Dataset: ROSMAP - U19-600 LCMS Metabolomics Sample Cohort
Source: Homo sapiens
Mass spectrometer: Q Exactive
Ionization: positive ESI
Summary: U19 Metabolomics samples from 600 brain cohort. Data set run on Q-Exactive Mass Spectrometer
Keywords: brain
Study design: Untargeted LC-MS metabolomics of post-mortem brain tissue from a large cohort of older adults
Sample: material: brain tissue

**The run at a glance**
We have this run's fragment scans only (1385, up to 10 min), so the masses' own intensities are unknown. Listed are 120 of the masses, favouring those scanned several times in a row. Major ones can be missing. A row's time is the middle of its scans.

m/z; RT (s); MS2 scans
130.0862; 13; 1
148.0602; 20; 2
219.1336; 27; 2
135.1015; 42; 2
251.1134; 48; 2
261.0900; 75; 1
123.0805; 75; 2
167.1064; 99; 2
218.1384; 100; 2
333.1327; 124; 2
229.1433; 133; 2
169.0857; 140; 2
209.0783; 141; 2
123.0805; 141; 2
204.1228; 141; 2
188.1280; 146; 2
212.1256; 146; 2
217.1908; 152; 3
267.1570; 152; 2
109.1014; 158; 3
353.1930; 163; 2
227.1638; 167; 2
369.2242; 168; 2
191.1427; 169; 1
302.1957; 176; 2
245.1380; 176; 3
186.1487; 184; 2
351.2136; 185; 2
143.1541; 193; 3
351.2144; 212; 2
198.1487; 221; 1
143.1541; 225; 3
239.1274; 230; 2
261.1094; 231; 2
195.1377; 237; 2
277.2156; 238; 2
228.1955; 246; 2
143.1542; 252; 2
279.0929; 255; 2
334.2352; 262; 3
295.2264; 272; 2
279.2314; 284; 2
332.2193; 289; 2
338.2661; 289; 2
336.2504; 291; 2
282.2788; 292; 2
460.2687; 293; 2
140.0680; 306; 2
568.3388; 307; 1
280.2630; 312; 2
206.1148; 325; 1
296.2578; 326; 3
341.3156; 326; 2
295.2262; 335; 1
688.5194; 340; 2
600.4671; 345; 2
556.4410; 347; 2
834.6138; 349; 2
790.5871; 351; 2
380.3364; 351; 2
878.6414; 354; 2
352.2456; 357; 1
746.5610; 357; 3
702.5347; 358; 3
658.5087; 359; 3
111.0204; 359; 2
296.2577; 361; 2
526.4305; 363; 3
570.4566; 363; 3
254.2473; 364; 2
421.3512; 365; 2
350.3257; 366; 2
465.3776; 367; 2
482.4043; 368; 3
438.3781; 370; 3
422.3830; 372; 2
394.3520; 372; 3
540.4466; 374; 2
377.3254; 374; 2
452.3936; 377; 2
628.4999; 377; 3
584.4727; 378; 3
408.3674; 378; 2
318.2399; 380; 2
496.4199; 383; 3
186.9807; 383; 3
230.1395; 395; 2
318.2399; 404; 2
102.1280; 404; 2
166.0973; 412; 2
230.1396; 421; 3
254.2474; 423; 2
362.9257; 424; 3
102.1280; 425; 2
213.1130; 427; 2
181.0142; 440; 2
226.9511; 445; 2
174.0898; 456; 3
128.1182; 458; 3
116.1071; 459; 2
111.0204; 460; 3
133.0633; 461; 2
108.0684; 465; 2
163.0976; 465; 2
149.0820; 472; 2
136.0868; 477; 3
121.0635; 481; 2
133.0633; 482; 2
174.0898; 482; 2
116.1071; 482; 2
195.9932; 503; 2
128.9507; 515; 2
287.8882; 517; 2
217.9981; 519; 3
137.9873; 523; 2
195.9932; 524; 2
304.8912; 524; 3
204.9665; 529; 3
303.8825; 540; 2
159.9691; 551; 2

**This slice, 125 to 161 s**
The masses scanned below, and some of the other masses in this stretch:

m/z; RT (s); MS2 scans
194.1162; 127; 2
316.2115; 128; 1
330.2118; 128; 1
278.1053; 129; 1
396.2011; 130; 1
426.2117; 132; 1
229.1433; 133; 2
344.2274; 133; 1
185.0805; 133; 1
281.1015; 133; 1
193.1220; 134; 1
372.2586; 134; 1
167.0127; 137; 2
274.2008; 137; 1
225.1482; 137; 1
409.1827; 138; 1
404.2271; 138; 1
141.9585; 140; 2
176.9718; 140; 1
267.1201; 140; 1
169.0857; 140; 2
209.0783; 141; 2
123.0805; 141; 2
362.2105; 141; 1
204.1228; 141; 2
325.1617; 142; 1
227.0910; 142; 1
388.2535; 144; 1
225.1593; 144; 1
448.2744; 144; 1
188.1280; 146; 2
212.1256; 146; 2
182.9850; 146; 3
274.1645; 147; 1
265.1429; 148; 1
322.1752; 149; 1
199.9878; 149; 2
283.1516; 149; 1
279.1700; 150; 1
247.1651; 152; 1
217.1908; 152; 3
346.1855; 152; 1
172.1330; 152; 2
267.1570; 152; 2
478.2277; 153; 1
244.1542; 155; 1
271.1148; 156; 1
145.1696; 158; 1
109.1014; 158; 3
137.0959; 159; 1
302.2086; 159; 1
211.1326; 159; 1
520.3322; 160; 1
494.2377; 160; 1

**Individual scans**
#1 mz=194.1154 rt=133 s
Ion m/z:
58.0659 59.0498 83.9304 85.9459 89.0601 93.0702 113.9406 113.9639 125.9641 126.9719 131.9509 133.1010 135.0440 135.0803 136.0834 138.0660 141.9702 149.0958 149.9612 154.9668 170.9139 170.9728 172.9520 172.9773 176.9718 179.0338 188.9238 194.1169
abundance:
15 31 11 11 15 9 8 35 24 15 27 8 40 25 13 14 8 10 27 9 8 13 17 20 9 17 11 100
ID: Reads as inorganic or metal-containing ion. A better scan would help confirm this. Confidence 0.78.

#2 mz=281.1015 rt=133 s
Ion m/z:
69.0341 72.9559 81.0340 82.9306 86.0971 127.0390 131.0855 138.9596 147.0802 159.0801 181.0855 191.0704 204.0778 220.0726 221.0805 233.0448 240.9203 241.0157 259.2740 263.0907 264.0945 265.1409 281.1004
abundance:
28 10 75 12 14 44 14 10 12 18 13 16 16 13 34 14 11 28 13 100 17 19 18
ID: Losses from the precursor: H2O to 263.0907, C2H4O2 to 221.0805. By mass alone: 131.0855 C10H11+, 127.0390 C6H7O3+, 81.0340 C5H5O+, 69.0341 C4H5O+.

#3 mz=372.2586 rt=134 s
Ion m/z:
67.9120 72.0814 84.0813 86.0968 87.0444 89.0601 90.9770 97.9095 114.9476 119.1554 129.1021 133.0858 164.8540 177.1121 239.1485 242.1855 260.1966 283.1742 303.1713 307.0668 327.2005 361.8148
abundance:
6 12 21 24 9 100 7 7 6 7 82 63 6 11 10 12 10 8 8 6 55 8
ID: Ion formula C16H38NO8+; adduct and structure open. Confidence 0.97. Class: Organooxygen compounds. A better scan would help confirm this.
Fragment ions: 87.0444 = C4H7O2+ | 89.0601 = C4H9O2+ | 133.0858 = C6H13O3+ | 177.1121 = C8H17O4+ | 239.1485 = C10H23O6+

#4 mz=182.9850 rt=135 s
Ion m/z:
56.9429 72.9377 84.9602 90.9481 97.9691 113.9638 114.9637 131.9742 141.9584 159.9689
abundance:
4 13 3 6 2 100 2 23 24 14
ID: Reads as inorganic or metal-containing ion. Confidence 0.80.

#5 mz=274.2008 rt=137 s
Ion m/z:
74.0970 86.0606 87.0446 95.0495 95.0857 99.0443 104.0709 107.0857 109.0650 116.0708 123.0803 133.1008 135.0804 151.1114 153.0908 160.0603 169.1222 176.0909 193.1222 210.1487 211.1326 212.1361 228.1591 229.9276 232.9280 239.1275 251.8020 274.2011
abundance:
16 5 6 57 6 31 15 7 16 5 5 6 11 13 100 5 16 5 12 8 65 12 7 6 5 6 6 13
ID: Tentative composition C14H28NO4+. Confidence 0.72.
Fragment ions: 87.0446 = C4H7O2+ | 95.0495 = C6H7O+ | 95.0857 = C7H11+ | 99.0443 = C5H7O2+ | 107.0857 = C8H11+ | 109.0650 = C7H9O+ | 123.0803 = C8H11O+ | 133.1008 = C10H13+ | 135.0804 = C9H11O+ | 160.0603 = C6H10NO4+ | 169.1222 = C10H17O2+ | 193.1222 = C12H17O2+ | 210.1487 = C12H20NO2+ | 211.1326 = C12H19O3+ | 228.1591 = C12H22NO3+ | 274.2011 = C14H28NO4+ (precursor)

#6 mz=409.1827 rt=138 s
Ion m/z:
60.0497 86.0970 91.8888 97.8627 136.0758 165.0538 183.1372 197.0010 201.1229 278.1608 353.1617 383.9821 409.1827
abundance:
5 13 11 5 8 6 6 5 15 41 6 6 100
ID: By mass alone: 136.0758 C8H10NO+, 86.0970 C5H12N+.

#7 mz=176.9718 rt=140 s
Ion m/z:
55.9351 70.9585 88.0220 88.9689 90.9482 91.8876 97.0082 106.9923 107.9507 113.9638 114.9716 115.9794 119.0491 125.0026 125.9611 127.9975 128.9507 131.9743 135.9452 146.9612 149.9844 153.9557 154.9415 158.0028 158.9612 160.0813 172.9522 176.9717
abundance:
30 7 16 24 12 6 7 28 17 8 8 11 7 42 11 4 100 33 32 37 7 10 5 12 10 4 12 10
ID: Reads as inorganic or metal-containing ion. Confidence 0.80.

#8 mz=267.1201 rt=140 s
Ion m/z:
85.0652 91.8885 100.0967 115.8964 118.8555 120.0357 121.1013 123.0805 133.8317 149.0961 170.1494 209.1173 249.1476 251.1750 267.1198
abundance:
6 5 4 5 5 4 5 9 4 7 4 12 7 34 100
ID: Tentative composition C12H20NaO5+. A better scan would help confirm this.

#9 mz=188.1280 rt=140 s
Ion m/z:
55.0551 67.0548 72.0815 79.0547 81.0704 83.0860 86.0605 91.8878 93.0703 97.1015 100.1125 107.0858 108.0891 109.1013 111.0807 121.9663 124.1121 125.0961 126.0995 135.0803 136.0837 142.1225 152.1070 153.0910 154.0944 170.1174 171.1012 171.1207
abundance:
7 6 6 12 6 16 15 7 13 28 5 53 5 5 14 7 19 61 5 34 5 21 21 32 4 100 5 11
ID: Tentatively 9-amino-9-oxononanoic acid, NC(=O)CCCCCCCC(=O)O (C9H17NO3, [M+H]+). Confidence 0.51.
Fragment ions: 55.0551 = C4H7+ | 67.0548 = C5H7+ | 72.0815 = C4H10N+ | 79.0547 = C6H7+ | 81.0704 = C6H9+ | 83.0860 = C6H11+ | 86.0605 = C4H8NO+ | 93.0703 = C7H9+ | 97.1015 = C7H13+ | 100.1125 = C6H14N+ | 107.0858 = C8H11+ | 109.1013 = C8H13+ | 111.0807 = C7H11O+ | 124.1121 = C8H14N+ | 125.0961 = C8H13O+ | 135.0803 = C9H11O+ | 142.1225 = C8H16NO+ | 152.1070 = C9H14NO+ | 153.0910 = C9H13O2+ | 170.1174 = C9H16NO2+ | 171.1012 = C9H15O3+
Chance of each structure for C9H17NO3 [M+H]+: 9-amino-9-oxononanoic acid, NC(=O)CCCCCCCC(=O)O: 51% | 8-amino-7-oxononanoic acid, CC(N)C(=O)CCCCCC(=O)O: 7% | 8-amino-2-methyl-8-oxooctanoic acid, CC(CCCCCC(N)=O)C(=O)O: 5% | not listed: 37%

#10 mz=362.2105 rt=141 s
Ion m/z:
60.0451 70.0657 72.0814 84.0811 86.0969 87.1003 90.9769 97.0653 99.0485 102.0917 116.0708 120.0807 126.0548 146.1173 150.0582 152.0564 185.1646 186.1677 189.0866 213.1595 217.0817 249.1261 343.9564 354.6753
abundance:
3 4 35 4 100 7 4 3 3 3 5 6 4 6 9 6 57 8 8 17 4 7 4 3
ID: C16H32N3O4S+; most likely C16H31N3O4S as [M+H]+. No structure assigned. Confidence 0.98. Class: Polypeptides.
Fragment ions: 72.0814 = C4H10N+ | 86.0969 = C5H12N+ | 116.0708 = C5H10NO2+ | 120.0807 = C8H10N+ | 126.0548 = C6H8NO2+ | 146.1173 = C7H16NO2+ | 150.0582 = C5H12NO2S+ | 185.1646 = C10H21N2O+ | 189.0866 = C7H13N2O4+ | 213.1595 = C11H21N2O2+
Chance of each structure for C16H31N3O4S [M+H]+: Ile-Val-Met, CCC(C)C(N)C(=O)NC(C(=O)NC(CCSC)C(=O)O)C(C)C: 19% | Leu-Val-Met, CSCCC(NC(=O)C(NC(=O)C(N)CC(C)C)C(C)C)C(=O)O: 5% | Val-Ile-Met, CCC(C)C(NC(=O)C(N)C(C)C)C(=O)NC(CCSC)C(=O)O: 4% | not listed: 72%

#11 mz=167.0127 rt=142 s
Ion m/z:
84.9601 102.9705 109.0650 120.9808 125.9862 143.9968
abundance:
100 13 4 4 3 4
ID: Reads as inorganic or metal-containing ion. Confidence 0.80.

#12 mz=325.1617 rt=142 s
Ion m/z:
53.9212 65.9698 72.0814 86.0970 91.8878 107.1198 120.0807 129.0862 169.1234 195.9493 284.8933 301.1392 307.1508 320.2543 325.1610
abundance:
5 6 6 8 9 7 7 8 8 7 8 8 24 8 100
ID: By mass alone: 120.0807 C8H10N+, 86.0970 C5H12N+, 72.0814 C4H10N+.

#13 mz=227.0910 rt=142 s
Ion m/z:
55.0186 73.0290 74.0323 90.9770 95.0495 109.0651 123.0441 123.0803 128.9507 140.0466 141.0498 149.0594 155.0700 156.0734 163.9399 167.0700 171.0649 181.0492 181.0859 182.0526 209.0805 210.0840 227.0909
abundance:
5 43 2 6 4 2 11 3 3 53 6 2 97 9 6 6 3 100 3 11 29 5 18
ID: [M+H]+ of C11H14O5, probably COc1cc(C(=O)CCO)cc(OC)c1O. Confidence 0.72. Class: Organooxygen compounds.
Fragment ions: 55.0186 = C3H3O+ | 73.0290 = C3H5O2+ | 95.0495 = C6H7O+ | 123.0441 = C7H7O2+ | 140.0466 = C7H8O3+• | 155.0700 = C8H11O3+ (*c1cc(OC)c(O)c(OC)c1) | 167.0700 = C9H11O3+ | 181.0492 = C9H9O4+ | 209.0805 = C11H13O4+ | 227.0909 = C11H15O5+ (precursor)
Chance of each structure for C11H14O5 [M+H]+: COc1cc(C(=O)CCO)cc(OC)c1O: 72% | not listed: 28%

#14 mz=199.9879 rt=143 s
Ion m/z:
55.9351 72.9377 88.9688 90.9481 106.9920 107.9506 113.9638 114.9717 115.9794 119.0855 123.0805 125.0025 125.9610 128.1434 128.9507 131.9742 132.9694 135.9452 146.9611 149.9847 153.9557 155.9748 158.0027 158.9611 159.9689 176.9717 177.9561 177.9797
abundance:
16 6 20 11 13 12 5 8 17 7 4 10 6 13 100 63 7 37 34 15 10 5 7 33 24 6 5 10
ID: Reads as inorganic or metal-containing ion. Confidence 0.80.

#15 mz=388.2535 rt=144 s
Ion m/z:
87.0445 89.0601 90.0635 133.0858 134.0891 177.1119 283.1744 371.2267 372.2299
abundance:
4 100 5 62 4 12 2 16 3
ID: [M+NH4]+ of C16H34O9, probably Octaethylene glycol, OCCOCCOCCOCCOCCOCCOCCOCCO. Confidence 0.90.
Fragment ions: 87.0445 = C4H7O2+ | 89.0601 = C4H9O2+ (*CCOCCO) | 133.0858 = C6H13O3+ (*CCOCCOCCO) | 177.1119 = C8H17O4+ (*CCOCCOCCOCCO)
Chance of each structure for C16H34O9 [M+NH4]+: Octaethylene glycol, OCCOCCOCCOCCOCCOCCOCCOCCO: 90% | not listed: 10%

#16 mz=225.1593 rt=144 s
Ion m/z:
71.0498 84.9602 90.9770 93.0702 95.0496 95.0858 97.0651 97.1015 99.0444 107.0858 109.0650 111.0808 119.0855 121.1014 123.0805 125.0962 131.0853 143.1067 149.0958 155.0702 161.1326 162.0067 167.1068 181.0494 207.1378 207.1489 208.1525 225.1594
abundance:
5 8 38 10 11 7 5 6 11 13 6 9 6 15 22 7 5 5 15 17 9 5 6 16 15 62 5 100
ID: C12H21N2O2+; most likely C12H20N2O2 as [M+H]+. No structure assigned. Confidence 0.77.
Fragment ions: 71.0498 = C4H7O+ | 93.0702 = C7H9+ | 95.0496 = C6H7O+ | 95.0858 = C7H11+ | 97.0651 = C6H9O+ | 97.1015 = C7H13+ | 99.0444 = C5H7O2+ | 107.0858 = C8H11+ | 109.0650 = C7H9O+ | 111.0808 = C7H11O+ | 119.0855 = C9H11+ | 121.1014 = C9H13+ | 123.0805 = C8H11O+ | 125.0962 = C8H13O+ | 131.0853 = C10H11+ | 143.1067 = C8H15O2+ | 149.0958 = C10H13O+ | 167.1068 = C10H15O2+ | 207.1489 = C12H19N2O+ | 225.1594 = C12H21N2O2+ (precursor)

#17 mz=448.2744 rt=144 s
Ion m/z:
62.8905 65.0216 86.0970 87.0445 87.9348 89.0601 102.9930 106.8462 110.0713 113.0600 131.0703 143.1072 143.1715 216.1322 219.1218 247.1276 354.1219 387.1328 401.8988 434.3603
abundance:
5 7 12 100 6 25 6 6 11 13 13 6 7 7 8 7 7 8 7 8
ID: By mass alone: 143.1072 C8H15O2+, 131.0703 C6H11O3+, 113.0600 C6H9O2+, 110.0713 C5H8N3+, 89.0601 C4H9O2+, 87.0445 C4H7O2+, 86.0970 C5H12N+.

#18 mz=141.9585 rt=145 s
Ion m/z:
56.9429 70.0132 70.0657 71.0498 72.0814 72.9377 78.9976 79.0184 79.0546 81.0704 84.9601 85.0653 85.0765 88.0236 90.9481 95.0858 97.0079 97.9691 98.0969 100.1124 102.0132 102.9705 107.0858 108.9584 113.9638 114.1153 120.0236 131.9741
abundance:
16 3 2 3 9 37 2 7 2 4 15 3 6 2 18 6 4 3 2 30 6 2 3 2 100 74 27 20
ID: Reads as inorganic or metal-containing ion. Confidence 0.80.

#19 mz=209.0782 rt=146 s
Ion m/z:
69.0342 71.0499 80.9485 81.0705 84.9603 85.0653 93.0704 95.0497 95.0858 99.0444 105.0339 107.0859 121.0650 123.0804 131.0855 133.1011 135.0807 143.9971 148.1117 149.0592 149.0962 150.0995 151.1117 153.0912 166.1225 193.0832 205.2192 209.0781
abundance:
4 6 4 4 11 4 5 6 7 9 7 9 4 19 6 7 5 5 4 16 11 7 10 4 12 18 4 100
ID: Tentative composition C9H14NaO4+. A better scan would help confirm this.

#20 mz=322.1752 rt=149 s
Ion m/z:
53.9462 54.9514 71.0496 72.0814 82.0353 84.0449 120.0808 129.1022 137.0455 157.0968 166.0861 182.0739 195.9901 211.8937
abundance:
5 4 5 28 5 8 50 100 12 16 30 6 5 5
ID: [M+H]+ of C16H23N3O4; a weak lead is Val-Gly-Phe, CC(C)C(N)C(=O)NCC(=O)NC(Cc1ccccc1)C(=O)O or something close to it. Confidence 0.66. Class: Polypeptides.
Fragment ions: 71.0496 = C4H7O+ | 72.0814 = C4H10N+ | 84.0449 = C4H6NO+ | 120.0808 = C8H10N+ | 129.1022 = C6H13N2O+ | 157.0968 = C7H13N2O2+ | 166.0861 = C9H12NO2+

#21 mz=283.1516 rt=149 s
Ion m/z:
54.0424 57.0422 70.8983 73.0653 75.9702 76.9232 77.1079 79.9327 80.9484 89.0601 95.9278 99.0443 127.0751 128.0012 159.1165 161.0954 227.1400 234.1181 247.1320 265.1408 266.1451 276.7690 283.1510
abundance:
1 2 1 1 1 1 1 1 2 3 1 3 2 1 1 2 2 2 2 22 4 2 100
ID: C13H24NaO5+; most likely C13H24O5 as [M+Na]+. No structure assigned. A better scan would help confirm this. Confidence 0.77.
Fragment ions: 73.0653 = C4H9O+ | 89.0601 = C4H9O2+ | 99.0443 = C5H7O2+ | 127.0751 = C7H11O2+ | 159.1165 = C12H15+ | 161.0954 = C11H13O+ | 265.1408 = C13H22NaO4+ | 283.1510 = C13H24NaO5+ (precursor)

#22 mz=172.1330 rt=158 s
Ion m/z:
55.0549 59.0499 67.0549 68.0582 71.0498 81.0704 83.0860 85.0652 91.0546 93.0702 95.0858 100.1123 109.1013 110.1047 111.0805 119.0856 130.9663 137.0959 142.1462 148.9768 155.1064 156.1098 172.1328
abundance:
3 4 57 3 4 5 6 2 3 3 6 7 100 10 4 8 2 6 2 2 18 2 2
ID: C9H18NO2+; most likely C9H14O2 as [M+NH4]+. No structure assigned. Confidence 0.95.
Fragment ions: 67.0549 = C5H7+ | 71.0498 = C4H7O+ | 81.0704 = C6H9+ | 83.0860 = C6H11+ | 95.0858 = C7H11+ | 109.1013 = C8H13+ | 111.0805 = C7H11O+ | 119.0856 = C9H11+ | 137.0959 = C9H13O+ | 155.1064 = C9H15O2+ | 172.1328 = C9H18NO2+ (precursor)

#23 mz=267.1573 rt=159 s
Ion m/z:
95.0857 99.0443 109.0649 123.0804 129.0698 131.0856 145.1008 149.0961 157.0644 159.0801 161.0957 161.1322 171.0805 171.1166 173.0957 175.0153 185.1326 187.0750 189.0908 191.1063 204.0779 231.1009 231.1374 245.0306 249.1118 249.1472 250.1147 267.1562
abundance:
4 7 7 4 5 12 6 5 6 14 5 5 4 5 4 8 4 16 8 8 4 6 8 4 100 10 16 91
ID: Tentative composition C13H24NaO4+. A better scan would help confirm this.

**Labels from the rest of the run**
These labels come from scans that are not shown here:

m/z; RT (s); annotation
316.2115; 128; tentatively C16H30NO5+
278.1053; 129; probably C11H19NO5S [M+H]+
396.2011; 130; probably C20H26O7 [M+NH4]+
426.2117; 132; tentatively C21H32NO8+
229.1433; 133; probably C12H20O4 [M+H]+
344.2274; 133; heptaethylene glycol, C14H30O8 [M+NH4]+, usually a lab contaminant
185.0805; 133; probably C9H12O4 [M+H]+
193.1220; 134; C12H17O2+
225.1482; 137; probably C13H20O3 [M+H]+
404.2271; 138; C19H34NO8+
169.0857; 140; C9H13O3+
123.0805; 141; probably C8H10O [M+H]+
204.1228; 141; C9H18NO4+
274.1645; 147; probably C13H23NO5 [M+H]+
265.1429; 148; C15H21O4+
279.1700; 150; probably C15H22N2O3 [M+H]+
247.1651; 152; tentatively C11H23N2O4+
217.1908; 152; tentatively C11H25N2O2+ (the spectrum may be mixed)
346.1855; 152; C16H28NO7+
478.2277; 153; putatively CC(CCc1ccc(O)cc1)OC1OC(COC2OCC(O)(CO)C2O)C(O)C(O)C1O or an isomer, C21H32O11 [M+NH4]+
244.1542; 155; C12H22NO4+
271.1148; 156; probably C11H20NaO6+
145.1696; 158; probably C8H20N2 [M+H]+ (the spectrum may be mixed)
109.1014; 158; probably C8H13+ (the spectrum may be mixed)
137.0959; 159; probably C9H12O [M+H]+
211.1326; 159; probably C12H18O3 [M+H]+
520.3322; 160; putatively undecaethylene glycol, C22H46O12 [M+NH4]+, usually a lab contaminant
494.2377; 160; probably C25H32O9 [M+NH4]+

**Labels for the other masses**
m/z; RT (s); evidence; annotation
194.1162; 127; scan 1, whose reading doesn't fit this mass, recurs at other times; unknown (perhaps background, or a peak's tail)
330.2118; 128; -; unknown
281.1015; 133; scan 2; unknown
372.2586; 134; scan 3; probably C16H38NO8+
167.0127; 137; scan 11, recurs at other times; probably an inorganic or metal-containing ion (perhaps background, or a peak's tail)
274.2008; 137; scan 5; tentatively C14H28NO4+
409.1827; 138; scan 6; unknown
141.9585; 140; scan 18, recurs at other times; probably an inorganic or metal-containing ion (perhaps background, or a peak's tail)
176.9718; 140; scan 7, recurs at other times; probably an inorganic or metal-containing ion (perhaps background, or a peak's tail)
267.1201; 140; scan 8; tentatively C12H20NaO5+
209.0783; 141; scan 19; tentatively C9H14NaO4+
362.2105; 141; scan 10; probably C16H31N3O4S [M+H]+
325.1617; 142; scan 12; unknown
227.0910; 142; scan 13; likely COc1cc(C(=O)CCO)cc(OC)c1O, C11H14O5 [M+H]+
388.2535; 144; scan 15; likely Octaethylene glycol, C16H34O9 [M+NH4]+, usually a lab contaminant
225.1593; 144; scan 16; probably C12H20N2O2 [M+H]+
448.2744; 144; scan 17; unknown
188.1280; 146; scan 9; tentatively 9-amino-9-oxononanoic acid, C9H17NO3 [M+H]+
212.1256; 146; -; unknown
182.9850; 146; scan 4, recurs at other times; probably an inorganic or metal-containing ion (perhaps background, or a peak's tail)
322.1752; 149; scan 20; tentatively Val-Gly-Phe or an isomer, C16H23N3O4 [M+H]+
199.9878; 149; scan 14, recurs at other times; probably an inorganic or metal-containing ion (perhaps background, or a peak's tail)
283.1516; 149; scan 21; probably C13H24O5 [M+Na]+
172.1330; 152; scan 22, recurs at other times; probably C9H14O2 [M+NH4]+ (perhaps background, or a peak's tail)
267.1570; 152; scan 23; tentatively C13H24NaO4+
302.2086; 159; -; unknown